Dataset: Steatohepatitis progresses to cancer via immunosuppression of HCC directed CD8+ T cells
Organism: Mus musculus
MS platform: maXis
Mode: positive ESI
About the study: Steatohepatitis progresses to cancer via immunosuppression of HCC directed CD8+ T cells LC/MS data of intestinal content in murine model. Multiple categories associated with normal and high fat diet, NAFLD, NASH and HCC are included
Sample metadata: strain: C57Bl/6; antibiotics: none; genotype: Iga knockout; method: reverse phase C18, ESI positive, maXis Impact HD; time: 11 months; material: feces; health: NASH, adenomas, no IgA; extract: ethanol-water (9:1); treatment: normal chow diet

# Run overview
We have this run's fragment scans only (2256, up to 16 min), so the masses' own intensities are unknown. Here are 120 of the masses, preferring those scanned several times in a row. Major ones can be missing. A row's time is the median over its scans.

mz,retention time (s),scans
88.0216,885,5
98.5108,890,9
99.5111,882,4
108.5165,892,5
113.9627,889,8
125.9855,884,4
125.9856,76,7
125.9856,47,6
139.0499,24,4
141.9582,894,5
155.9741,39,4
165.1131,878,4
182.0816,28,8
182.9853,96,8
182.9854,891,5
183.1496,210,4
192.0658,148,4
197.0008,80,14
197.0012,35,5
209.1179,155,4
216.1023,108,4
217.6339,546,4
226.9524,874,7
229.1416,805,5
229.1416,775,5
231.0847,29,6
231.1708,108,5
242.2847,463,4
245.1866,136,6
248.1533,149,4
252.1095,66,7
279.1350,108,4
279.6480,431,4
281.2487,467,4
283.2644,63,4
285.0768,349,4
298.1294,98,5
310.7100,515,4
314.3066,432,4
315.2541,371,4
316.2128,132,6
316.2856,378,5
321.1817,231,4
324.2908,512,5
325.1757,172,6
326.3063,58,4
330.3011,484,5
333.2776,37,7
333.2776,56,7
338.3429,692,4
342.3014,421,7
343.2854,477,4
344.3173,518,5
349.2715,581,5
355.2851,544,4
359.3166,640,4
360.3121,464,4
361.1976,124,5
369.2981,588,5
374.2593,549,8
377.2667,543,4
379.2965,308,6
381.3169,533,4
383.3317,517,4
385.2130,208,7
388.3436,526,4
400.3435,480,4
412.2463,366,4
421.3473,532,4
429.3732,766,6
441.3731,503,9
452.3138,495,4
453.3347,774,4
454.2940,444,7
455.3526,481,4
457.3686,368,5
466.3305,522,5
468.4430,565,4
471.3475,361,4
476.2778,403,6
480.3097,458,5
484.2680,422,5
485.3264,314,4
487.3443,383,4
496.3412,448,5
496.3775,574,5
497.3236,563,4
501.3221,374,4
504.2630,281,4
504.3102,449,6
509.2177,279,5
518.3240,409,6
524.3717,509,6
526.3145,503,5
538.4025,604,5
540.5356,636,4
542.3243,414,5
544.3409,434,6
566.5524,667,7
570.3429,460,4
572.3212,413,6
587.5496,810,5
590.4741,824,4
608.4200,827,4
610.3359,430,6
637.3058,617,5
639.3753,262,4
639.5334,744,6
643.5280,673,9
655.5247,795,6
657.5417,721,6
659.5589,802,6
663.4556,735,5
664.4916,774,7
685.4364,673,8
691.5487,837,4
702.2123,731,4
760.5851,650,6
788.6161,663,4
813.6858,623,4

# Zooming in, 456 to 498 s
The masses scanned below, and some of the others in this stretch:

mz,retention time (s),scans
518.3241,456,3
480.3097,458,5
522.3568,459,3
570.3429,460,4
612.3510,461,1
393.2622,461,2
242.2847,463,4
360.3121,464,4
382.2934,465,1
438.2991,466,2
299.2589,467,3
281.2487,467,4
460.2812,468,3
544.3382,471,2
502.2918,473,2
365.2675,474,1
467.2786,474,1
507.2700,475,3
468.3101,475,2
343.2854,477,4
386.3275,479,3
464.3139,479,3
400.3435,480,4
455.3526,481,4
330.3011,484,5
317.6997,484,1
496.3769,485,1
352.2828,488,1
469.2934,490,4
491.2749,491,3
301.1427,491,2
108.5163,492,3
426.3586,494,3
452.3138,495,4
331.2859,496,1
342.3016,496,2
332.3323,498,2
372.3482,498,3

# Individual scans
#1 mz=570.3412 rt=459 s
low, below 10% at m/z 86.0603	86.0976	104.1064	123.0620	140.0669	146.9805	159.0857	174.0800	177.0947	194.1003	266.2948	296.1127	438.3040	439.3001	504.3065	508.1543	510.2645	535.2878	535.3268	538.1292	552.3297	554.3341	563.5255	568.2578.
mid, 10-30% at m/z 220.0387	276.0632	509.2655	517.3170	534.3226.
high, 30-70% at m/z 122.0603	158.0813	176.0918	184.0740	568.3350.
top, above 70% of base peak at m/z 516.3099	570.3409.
Mass differences fit 3 H2O to 516.3099. Formula candidates: C33H48NO7+, score 0.61. Assuming C33H48NO7+: assigned ions: 552.3297 C33H46NO6+, 534.3226 C33H44NO5+, 517.3170 C30H45O7+, 516.3099 C33H42NO4+, 439.3001 C32H39O+, 296.1127 C14H18NO6+, 176.0918 C7H14NO4+, 158.0813 C7H12NO3+, 122.0603 C7H8NO+, 104.1064 C5H14NO+.

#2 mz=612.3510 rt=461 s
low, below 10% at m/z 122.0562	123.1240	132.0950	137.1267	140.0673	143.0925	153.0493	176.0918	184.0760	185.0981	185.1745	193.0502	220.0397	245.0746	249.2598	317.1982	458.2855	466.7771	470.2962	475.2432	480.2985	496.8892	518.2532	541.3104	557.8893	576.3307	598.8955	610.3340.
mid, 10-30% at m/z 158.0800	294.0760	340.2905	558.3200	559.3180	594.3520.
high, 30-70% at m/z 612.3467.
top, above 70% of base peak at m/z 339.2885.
Best ion formula, uncertain: C28H55NO11P+. A better scan would help confirm this. Estimated probability 0.69.
Peaks:
612.3467 C28H55NO11P+ precursor
576.3307 C28H51NO9P+
558.3200 C28H49NO8P+
541.3104 C25H50O10P+
458.2855 C20H45NO8P+
339.2885 C21H39O3+
193.0502 C10H9O4+
184.0760 C12H10NO+
176.0918 C7H14NO4+
158.0800 C7H12NO3+

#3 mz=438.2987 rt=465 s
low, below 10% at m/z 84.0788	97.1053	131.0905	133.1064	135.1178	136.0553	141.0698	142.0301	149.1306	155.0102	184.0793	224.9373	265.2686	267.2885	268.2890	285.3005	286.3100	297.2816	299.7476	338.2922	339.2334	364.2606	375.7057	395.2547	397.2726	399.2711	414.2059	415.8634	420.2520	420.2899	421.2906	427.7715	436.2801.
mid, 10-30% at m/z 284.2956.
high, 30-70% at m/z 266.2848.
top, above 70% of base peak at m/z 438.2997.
Tentative: LPE O-16:1 (C21H44NO6P, [M+H]+).
Peaks:
438.2997 C21H45NO6P+ precursor
420.2899 C21H43NO5P+
364.2606 C18H39NO4P+
284.2956 C18H38NO+
266.2848 C18H36N+
155.0102 C3H8O5P+

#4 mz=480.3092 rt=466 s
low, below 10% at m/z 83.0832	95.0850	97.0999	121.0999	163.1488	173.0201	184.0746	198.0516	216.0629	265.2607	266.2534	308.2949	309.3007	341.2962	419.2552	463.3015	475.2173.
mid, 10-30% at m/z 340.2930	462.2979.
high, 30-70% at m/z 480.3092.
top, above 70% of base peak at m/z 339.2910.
[M+H]+ of LPE 18:1, C23H46NO7P (rule-based lipid annotation). Double-bond position and branching are not determined.
Peaks:
480.3092 C23H47NO7P+ precursor
462.2979 C23H45NO6P+
339.2910 C21H39O3+
308.2949 C20H38NO+

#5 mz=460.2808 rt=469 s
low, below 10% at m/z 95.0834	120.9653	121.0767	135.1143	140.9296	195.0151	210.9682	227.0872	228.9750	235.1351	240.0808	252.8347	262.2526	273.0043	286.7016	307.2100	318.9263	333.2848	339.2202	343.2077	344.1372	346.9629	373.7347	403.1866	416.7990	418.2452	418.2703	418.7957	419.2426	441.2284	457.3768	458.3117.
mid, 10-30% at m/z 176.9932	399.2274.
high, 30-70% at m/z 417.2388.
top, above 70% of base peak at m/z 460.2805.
Elutes with scan 3, and the two masses fit one molecule, C21H44NO6P, as [M+H]+ there and [M+Na]+ here. Likely the lipid LPE O-16:1 (C21H44NO6P, [M+Na]+). Estimated probability 0.75.
Peaks:
460.2805 C21H44NNaO6P+ precursor
417.2388 C19H39NaO6P+
399.2274 C19H37NaO5P+
262.2526 C18H32N+
176.9932 C3H7NaO5P+

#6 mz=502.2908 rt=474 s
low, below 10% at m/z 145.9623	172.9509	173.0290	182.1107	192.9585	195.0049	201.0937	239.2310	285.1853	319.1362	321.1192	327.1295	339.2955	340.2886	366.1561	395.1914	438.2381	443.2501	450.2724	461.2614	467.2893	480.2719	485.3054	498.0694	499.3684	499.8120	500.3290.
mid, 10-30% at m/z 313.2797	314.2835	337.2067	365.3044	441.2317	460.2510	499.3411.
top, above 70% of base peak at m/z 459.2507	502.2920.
C23H46NNaO7P+; most likely C23H46NO7P as [M+Na]+. No structure assigned. Estimated probability 0.75. Likely class: Glycerophospholipids.
Peaks:
502.2920 C23H46NNaO7P+ precursor
461.2614 C21H43NaO7P+
459.2507 C21H41NaO7P+
443.2501 C21H41NaO6P+
365.3044 C21H42NaO3+
145.9623 CH2NNaO4P+

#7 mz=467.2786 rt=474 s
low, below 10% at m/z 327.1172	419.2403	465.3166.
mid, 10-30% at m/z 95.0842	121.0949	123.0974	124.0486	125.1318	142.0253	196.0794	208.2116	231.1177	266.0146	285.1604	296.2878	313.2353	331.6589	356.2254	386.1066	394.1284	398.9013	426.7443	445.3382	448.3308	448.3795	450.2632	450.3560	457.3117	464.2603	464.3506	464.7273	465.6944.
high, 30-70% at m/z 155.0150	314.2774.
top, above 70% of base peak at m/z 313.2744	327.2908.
The ion is C22H44O8P+. A better scan would help confirm this. Some main peaks are unassigned, so the spectrum may be mixed.

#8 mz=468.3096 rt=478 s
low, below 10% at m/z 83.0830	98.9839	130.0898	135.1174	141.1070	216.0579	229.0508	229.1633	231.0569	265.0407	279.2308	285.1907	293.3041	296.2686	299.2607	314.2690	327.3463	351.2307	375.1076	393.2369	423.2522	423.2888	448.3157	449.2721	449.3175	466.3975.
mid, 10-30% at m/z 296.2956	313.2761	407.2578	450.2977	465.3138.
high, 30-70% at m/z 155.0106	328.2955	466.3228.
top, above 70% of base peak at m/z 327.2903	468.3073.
Lipid: LPE 17:0 (C22H46NO7P, [M+H]+).
Peaks:
468.3073 C22H47NO7P+ precursor
450.2977 C22H45NO6P+
423.2888 C21H44O6P+
423.2522 C20H40O7P+
407.2578 C20H40O6P+
327.2903 C20H39O3+
314.2690 C18H36NO3+
296.2956 C19H38NO+
155.0106 C3H8O5P+
135.1174 C10H15+
98.9839 H4O4P+

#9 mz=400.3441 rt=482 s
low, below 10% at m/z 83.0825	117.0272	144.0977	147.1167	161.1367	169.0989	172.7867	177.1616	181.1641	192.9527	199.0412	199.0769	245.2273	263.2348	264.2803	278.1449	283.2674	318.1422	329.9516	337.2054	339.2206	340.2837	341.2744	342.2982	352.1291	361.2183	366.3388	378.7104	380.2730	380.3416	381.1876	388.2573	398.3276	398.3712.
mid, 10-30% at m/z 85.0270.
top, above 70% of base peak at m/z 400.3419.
Best ion formula, uncertain: C23H46NO4+.

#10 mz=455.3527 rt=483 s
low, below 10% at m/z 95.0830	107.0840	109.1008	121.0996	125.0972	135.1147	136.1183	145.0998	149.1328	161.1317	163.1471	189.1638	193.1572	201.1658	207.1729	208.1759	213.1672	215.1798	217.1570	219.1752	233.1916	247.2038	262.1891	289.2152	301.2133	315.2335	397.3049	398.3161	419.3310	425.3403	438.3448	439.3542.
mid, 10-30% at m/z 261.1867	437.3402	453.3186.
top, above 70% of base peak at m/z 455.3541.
C30H47O3+; most likely C30H46O3 as [M+H]+. No structure assigned.

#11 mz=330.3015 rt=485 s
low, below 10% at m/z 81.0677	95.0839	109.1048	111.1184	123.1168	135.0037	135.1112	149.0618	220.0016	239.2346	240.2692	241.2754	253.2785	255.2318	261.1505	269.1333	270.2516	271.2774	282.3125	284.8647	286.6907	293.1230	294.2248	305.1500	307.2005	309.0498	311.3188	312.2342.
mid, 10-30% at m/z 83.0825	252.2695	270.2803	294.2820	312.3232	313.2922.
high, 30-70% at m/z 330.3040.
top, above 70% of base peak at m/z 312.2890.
The ion is C19H40NO3+. A better scan would help confirm this. Estimated probability 0.96.
Peaks:
330.3040 C19H40NO3+ precursor
312.2890 C19H38NO2+
270.2803 C17H36NO+
252.2695 C17H34N+

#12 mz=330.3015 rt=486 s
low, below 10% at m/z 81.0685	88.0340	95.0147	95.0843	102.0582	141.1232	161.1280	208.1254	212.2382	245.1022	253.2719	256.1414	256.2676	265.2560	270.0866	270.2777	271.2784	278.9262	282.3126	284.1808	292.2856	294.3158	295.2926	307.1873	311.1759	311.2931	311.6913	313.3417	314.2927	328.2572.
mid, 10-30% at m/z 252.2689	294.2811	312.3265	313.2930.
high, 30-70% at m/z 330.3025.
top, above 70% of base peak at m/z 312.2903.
Tentatively the lipid Cer 19:0;O2 (C19H39NO3, [M+H]+). Estimated probability 0.63.
Peaks:
330.3025 C19H40NO3+ precursor
312.2903 C19H38NO2+
294.2811 C19H36NO+
270.2777 C17H36NO+
252.2689 C17H34N+

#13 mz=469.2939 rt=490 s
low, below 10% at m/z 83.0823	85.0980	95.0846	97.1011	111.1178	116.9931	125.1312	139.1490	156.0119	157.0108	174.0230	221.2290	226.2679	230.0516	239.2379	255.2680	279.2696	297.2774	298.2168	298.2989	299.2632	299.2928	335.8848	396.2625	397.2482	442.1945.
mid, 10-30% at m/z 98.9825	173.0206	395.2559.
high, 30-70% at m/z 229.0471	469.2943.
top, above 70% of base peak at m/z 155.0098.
[M+H]+ of LPG O-16:1, C22H45O8P. Estimated probability 0.94.
Peaks:
469.2943 C22H46O8P+ precursor
395.2559 C19H40O6P+
297.2774 C19H37O2+
229.0471 C6H14O7P+
173.0206 C3H10O6P+
155.0098 C3H8O5P+
97.1011 C7H13+

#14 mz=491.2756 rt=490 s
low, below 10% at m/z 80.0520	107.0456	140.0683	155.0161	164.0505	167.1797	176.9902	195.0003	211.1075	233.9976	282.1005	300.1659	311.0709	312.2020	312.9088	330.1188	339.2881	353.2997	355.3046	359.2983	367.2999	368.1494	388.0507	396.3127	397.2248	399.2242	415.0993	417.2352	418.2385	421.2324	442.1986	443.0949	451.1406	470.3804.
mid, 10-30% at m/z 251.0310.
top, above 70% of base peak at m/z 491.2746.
Elutes with scan 13, and the two masses fit one molecule, C22H45O8P, as [M+H]+ there and [M+Na]+ here. The ion is then C22H45NaO8P+.

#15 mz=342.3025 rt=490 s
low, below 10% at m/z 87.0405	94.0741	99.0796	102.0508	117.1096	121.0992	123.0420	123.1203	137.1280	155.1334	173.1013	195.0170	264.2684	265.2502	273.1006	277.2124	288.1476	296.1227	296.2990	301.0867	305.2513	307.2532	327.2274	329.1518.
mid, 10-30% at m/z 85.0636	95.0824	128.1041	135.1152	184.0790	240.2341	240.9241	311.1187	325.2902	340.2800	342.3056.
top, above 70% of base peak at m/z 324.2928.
Best ion formula, uncertain: C20H40NO3+.

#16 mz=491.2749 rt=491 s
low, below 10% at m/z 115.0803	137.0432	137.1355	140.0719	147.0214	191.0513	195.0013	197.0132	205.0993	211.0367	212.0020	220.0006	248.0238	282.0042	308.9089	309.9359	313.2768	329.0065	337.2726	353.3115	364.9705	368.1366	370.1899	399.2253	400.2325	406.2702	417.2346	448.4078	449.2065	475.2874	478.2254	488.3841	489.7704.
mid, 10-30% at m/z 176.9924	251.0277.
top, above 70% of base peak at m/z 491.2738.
Comes out with scan 13, and the two masses fit one molecule, C22H45O8P, as [M+H]+ there and [M+Na]+ here. That would make the ion C22H45NaO8P+.

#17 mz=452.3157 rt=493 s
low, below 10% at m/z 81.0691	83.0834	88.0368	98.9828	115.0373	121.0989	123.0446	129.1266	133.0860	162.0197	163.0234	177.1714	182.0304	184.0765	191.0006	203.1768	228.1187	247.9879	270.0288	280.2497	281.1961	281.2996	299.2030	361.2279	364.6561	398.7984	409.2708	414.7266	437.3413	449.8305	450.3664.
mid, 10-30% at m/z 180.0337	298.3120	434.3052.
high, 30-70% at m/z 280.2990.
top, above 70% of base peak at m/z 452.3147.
Best ion formula, uncertain: C22H47NO6P+. Estimated probability 0.60.
Peaks:
434.3052 C22H45NO5P+
409.2708 C20H42O6P+
298.3120 C19H40NO+
280.2990 C19H38N+
129.1266 C8H17O+
123.0446 C7H7O2+
81.0691 C6H9+

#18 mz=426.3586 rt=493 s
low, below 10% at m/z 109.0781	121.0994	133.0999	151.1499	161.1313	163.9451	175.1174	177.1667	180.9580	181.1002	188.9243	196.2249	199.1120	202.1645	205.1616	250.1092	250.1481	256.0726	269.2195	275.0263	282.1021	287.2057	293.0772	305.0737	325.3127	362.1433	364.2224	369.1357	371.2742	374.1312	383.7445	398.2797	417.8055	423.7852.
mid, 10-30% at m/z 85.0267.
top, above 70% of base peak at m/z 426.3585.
Best ion formula, uncertain: C25H48NO4+.

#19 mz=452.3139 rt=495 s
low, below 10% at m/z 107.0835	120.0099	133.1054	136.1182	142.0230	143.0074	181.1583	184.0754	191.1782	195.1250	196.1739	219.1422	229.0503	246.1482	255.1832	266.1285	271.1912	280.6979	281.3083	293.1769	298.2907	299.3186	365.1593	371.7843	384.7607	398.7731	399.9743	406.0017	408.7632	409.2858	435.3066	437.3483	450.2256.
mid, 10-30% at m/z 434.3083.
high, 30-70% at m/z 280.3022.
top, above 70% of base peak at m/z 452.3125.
Best ion formula, uncertain: C22H47NO6P+. A better scan would help confirm this.

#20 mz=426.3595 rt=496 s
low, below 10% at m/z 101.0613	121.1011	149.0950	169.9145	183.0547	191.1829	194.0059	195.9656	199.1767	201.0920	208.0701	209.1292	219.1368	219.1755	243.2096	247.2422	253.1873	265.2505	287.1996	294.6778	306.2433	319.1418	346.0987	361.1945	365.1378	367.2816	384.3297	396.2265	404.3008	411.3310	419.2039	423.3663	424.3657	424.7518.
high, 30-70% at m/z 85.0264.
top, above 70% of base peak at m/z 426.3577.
Best ion formula, uncertain: C25H48NO4+.

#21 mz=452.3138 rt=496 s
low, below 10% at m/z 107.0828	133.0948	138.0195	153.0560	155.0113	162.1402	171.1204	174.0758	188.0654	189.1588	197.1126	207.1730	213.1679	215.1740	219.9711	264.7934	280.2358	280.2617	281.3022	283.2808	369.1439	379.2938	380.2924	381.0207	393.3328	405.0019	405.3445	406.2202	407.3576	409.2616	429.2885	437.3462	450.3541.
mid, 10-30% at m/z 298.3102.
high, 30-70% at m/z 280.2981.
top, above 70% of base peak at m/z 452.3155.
Best ion formula, uncertain: C22H47NO6P+. Estimated probability 0.58.
Peaks:
452.3155 C22H47NO6P+ precursor
380.2924 C19H43NO4P+
298.3102 C19H40NO+
280.2981 C19H38N+
280.2617 C18H34NO+
207.1730 C14H23O+
155.0113 C3H8O5P+
138.0195 C6H4NO3+

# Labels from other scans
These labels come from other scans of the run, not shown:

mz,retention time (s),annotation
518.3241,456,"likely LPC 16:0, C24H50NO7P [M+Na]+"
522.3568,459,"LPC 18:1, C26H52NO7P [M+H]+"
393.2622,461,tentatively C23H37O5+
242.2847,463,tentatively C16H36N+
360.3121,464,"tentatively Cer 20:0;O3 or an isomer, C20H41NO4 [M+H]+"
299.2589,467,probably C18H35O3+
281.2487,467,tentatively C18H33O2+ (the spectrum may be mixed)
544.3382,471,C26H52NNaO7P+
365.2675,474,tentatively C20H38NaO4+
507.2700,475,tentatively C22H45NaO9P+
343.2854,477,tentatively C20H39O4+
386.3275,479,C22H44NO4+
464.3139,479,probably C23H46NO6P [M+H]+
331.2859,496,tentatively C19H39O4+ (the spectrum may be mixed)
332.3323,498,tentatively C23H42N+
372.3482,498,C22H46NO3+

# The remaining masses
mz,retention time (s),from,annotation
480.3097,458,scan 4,"LPE 18:1, C23H46NO7P [M+H]+"
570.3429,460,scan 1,unknown
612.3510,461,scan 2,tentatively C28H55NO11P+
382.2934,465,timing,probably [M+Na]+ of the molecule that gives 360.3121 (tentatively Cer 20:0;O3 or an isomer)
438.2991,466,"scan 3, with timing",probably [M+H]+ of the molecule that gives 460.2812 (likely LPE O-16:1)
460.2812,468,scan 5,"likely LPE O-16:1, C21H44NO6P [M+Na]+"
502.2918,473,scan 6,probably C23H46NO7P [M+Na]+
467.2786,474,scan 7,probably C22H44O8P+ (the spectrum may be mixed)
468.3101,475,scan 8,"LPE 17:0, C22H46NO7P [M+H]+"
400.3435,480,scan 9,tentatively C23H46NO4+
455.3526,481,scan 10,probably C30H46O3 [M+H]+
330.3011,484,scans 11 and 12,"tentatively Cer 19:0;O2, C19H39NO3 [M+H]+"
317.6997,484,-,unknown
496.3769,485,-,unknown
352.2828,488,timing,probably [M+Na]+ of the molecule that gives 330.3011 (tentatively Cer 19:0;O2)
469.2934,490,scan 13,"LPG O-16:1, C22H45O8P [M+H]+"
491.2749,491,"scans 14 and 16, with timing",probably [M+Na]+ of the molecule that gives 469.2934 (LPG O-16:1)
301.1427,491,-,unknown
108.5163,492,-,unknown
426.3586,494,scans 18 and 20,tentatively C25H48NO4+
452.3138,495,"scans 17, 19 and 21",tentatively C22H47NO6P+
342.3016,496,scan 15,tentatively C20H40NO3+

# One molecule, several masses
- At 464 s, 2 masses probably come from one molecule, tentatively Cer 20:0;O3 or an isomer (C20H41NO4): 360.3121 [M+H]+ and 382.2934 [M+Na]+.
- At 468 s, 2 masses probably come from one molecule, likely LPE O-16:1 (C21H44NO6P): 460.2812 [M+Na]+ and 438.2991 [M+H]+.
- At 484 s, 2 masses probably come from one molecule, tentatively Cer 19:0;O2 (C19H39NO3): 330.3011 [M+H]+ and 352.2828 [M+Na]+.
- At 490 s, 2 masses probably come from one molecule, LPG O-16:1 (C22H45O8P): 469.2934 [M+H]+ and 491.2749 [M+Na]+.